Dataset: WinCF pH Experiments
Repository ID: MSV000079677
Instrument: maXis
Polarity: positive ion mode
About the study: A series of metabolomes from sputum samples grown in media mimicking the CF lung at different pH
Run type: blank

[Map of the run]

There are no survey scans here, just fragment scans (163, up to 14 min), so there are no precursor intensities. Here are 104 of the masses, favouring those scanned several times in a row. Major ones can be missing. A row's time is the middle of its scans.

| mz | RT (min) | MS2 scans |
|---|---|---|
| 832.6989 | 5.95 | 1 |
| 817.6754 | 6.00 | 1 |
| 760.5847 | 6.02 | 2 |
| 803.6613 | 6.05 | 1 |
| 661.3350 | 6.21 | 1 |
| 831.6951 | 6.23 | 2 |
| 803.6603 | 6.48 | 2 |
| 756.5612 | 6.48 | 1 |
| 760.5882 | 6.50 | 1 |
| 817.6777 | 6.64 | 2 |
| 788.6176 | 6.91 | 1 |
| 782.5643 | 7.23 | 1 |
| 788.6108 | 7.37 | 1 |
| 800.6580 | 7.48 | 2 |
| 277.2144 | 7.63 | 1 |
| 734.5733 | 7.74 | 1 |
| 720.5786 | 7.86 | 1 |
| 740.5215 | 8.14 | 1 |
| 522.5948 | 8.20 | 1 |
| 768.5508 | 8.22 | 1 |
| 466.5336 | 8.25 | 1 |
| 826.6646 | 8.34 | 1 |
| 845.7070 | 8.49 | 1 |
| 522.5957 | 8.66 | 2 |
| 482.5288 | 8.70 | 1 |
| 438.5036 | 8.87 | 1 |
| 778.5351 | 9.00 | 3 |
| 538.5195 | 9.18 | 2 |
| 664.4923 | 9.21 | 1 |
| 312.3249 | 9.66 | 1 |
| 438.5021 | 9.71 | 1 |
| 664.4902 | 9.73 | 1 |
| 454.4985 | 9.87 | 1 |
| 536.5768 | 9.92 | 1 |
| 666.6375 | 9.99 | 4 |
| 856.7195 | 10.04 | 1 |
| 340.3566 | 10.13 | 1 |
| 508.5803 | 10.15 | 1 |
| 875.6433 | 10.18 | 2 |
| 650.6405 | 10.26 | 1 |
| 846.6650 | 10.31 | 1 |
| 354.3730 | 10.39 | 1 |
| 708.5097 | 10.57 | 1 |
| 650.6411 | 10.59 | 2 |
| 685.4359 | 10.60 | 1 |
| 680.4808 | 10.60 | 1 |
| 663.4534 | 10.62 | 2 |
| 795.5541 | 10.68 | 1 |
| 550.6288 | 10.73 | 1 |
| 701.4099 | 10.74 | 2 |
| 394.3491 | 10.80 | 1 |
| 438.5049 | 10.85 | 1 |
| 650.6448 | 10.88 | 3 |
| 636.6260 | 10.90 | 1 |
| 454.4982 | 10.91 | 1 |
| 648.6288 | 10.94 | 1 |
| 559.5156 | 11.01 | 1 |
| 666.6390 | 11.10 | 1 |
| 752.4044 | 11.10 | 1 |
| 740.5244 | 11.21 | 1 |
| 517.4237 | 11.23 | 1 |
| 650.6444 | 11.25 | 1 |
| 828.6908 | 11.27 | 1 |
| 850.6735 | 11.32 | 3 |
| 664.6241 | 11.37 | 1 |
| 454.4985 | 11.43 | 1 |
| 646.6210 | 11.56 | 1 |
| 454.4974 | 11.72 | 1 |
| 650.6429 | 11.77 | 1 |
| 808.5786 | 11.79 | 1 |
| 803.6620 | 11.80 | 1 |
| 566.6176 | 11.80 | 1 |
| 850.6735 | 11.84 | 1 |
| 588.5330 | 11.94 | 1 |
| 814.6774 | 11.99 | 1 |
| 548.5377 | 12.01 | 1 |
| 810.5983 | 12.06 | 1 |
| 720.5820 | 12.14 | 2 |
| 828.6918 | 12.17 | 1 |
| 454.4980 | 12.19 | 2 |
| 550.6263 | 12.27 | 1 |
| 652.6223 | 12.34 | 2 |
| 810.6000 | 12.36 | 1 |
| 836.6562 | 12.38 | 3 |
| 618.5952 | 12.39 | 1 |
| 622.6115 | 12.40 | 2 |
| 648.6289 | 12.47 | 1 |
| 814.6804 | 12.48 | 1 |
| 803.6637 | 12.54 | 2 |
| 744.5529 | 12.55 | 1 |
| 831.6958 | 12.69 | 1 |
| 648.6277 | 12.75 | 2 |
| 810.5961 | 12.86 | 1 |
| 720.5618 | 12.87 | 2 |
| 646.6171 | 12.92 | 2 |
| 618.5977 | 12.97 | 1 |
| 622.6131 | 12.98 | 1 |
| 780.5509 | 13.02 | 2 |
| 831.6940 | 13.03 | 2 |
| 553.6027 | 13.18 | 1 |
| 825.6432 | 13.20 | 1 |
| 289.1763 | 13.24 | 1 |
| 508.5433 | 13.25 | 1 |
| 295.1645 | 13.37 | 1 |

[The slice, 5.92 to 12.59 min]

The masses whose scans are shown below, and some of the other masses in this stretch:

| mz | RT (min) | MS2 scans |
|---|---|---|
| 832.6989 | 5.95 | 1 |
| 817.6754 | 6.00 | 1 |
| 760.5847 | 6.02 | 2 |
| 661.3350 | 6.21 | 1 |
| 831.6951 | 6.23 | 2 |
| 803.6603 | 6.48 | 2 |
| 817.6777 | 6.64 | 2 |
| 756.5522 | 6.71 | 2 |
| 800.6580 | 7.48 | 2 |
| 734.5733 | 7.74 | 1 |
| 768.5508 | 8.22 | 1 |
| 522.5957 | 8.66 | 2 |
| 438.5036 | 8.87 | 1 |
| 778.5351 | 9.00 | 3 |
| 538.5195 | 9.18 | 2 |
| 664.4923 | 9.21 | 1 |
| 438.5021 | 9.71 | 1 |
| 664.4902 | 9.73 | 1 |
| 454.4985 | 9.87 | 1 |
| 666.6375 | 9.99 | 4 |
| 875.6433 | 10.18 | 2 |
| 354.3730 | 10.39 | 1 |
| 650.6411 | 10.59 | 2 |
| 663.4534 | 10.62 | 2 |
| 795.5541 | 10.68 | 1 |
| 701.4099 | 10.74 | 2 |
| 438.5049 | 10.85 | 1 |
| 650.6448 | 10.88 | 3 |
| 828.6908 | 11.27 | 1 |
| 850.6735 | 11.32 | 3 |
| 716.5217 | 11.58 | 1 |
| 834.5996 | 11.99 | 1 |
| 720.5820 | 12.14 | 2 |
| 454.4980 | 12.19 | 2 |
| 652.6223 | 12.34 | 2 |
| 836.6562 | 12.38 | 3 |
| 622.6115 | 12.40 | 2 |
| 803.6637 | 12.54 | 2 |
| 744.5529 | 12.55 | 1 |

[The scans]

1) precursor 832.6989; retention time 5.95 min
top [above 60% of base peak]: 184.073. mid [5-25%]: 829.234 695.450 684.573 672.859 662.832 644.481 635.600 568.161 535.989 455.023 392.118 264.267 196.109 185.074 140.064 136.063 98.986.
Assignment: Ion formula probably C47H96N2O7P+. The selected precursor is its M+1 isotope peak.

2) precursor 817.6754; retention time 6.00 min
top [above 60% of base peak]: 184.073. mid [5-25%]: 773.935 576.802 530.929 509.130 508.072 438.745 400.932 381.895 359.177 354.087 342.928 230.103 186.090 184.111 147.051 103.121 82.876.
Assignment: Ion formula probably C46H94N2O7P+. This scan alone may not settle the call. Some main peaks are unassigned, so the spectrum may be mixed.

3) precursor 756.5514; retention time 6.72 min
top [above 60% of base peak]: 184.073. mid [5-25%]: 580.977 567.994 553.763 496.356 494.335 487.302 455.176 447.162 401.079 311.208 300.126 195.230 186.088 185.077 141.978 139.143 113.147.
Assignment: Level 3: PC 34:3 | C42H78NO8P | [M+H]+.
Assigned peaks: 496.356 C28H51NO4P+; 186.088 C5H17NO4P+

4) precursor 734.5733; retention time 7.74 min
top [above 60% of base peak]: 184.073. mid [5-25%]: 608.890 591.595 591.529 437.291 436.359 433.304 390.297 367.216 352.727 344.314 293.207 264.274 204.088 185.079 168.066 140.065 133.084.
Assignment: phosphatidylcholine; PC 32:0; C40H80NO8P; [M+H]+.
Assigned peaks: 344.314 C20H42NO3+; 168.066 C8H10NO3+

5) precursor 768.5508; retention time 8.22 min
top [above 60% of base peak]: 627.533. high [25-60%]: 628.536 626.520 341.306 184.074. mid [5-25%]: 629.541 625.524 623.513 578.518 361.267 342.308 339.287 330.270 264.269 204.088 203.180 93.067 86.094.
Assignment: The ion is C43H79NO8P+. Class: Glycerophospholipids.
Assigned peaks: 627.533 C41H71O4+ loss of C2H8NO4P; 623.513 C38H72O4P+ loss of C5H7NO4; 341.306 C21H41O3+; 339.287 C21H39O3+; 203.180 C15H23+

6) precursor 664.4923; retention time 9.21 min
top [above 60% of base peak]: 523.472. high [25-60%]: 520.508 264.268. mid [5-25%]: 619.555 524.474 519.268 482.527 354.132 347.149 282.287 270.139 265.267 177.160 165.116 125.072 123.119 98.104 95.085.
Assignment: PE 30:0, C35H70NO8P, [M+H]+; phosphatidylethanolamine by its class-specific fragments.
Assigned peaks: 523.472 C33H63O4+ loss of C2H8NO4P; 520.508 C34H66NO2+ loss of CH5O6P; 482.527 C32H68NO+ loss of C3H3O7P; 95.085 C7H11+

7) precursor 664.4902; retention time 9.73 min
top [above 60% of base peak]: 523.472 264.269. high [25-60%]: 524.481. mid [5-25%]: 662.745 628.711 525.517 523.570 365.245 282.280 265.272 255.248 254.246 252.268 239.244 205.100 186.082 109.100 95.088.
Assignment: [M+H]+ of PE 30:0, C35H70NO8P (rule-based lipid annotation).
Assigned peaks: 523.472 C33H63O4+ loss of C2H8NO4P; 282.280 C18H36NO+; 252.268 C17H34N+; 205.100 C16H13+

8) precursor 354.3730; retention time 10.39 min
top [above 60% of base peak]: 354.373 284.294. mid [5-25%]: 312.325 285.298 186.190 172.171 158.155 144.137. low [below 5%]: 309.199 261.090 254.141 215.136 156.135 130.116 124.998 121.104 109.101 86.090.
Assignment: Ion C23H48NO+, likely [M+H]+ of C23H47NO; structure open.
Assigned peaks: 354.373 precursor; 312.325 C20H42NO+ loss of C3H6; 284.294 C18H38NO+ loss of C5H10; 144.137 C8H18NO+; 109.101 C8H13+
Structure candidates for C23H47NO [M+H]+, most likely first: N-(3-methylbutyl)octadecanamide, CCCCCCCCCCCCCCCCCC(=O)NCCC(C)C 8%; amylamine-C18:0, CCCCCCCCCCCCCCCCCC(=O)NCCCCC 8%; N-undecyldodecanamide, CCCCCCCCCCCNC(=O)CCCCCCCCCCC 3%; none of these 81%

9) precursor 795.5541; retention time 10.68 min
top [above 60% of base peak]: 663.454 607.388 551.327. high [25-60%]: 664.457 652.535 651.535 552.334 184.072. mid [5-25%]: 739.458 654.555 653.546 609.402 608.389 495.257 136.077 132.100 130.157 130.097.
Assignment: Low-mass fragments fit 130.097 C5H12N3O+.

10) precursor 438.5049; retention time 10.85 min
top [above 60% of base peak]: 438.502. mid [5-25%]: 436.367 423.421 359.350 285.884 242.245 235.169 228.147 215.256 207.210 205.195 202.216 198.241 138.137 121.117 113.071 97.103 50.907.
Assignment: Ion formula probably C30H64N+. This scan alone may not settle the call. Some main peaks are unassigned, so the spectrum may be mixed.

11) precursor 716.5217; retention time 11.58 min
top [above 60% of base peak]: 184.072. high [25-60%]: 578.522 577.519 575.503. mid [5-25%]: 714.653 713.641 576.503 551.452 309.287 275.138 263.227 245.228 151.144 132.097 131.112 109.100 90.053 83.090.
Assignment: Ion formula probably C39H75NO8P+. Class: Glycerophospholipids.
Assigned peaks: 577.519 C37H69O4+ loss of C2H6NO4P; 575.503 C37H67O4+ loss of C2H8NO4P

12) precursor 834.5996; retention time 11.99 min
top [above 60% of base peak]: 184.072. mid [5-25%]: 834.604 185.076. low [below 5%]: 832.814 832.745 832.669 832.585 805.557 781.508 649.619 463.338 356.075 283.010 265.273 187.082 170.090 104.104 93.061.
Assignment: PC 40:6, C48H84NO8P, [M+H]+; phosphatidylcholine by its class-specific fragments.

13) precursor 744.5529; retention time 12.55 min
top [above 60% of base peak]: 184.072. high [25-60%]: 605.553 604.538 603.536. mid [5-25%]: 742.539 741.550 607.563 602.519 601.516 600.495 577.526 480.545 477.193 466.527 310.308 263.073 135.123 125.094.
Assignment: Ion formula probably C41H79NO8P+. Class: Glycerophospholipids.
Assigned peaks: 607.563 C39H75O4+ loss of C2H4NO4P; 605.553 C39H73O4+ loss of C2H6NO4P; 604.538 C35H75NO4P+ loss of C6H4O4; 603.536 C39H71O4+ loss of C2H8NO4P; 601.516 C39H69O4+; 310.308 C20H40NO+

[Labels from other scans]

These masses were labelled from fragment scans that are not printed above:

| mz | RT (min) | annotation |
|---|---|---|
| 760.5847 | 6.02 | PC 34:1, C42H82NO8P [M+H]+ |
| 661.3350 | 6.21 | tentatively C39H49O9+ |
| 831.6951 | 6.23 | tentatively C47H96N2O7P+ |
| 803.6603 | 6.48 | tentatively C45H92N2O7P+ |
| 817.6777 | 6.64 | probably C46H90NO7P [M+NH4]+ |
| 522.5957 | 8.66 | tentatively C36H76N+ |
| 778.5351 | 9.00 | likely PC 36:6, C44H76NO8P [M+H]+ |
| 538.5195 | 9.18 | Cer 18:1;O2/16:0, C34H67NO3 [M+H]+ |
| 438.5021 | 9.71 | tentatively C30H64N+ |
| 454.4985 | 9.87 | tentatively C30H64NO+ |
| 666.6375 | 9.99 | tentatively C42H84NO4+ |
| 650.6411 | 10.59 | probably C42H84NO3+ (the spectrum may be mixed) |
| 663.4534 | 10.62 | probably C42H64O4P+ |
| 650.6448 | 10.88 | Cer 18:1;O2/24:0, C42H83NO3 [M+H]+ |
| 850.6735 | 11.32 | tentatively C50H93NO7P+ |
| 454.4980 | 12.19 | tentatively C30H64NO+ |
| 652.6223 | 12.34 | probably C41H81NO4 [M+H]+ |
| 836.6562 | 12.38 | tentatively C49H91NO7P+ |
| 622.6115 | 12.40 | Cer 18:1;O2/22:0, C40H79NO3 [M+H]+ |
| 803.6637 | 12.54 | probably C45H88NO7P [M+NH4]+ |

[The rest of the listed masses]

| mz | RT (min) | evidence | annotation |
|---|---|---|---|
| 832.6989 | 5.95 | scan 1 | perhaps an isotope peak of C47H96N2O7P+ |
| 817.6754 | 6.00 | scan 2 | tentatively C46H94N2O7P+ (the spectrum may be mixed) |
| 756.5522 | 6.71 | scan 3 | PC 34:3, C42H78NO8P [M+H]+ |
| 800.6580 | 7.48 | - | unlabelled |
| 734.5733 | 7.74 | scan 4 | PC 32:0, C40H80NO8P [M+H]+ |
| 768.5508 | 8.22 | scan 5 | C43H79NO8P+ |
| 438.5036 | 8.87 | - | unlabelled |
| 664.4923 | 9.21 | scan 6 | PE 30:0, C35H70NO8P [M+H]+ |
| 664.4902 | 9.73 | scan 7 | PE 30:0, C35H70NO8P [M+H]+ |
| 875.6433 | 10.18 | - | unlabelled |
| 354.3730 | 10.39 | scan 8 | probably C23H47NO [M+H]+ |
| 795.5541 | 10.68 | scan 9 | unlabelled |
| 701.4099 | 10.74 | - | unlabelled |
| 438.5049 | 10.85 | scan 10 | tentatively C30H64N+ (the spectrum may be mixed) |
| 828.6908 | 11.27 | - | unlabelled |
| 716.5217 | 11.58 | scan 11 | tentatively C39H75NO8P+ |
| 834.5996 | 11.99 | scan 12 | PC 40:6, C48H84NO8P [M+H]+ |
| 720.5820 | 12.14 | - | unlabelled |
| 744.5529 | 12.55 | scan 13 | tentatively C41H79NO8P+ |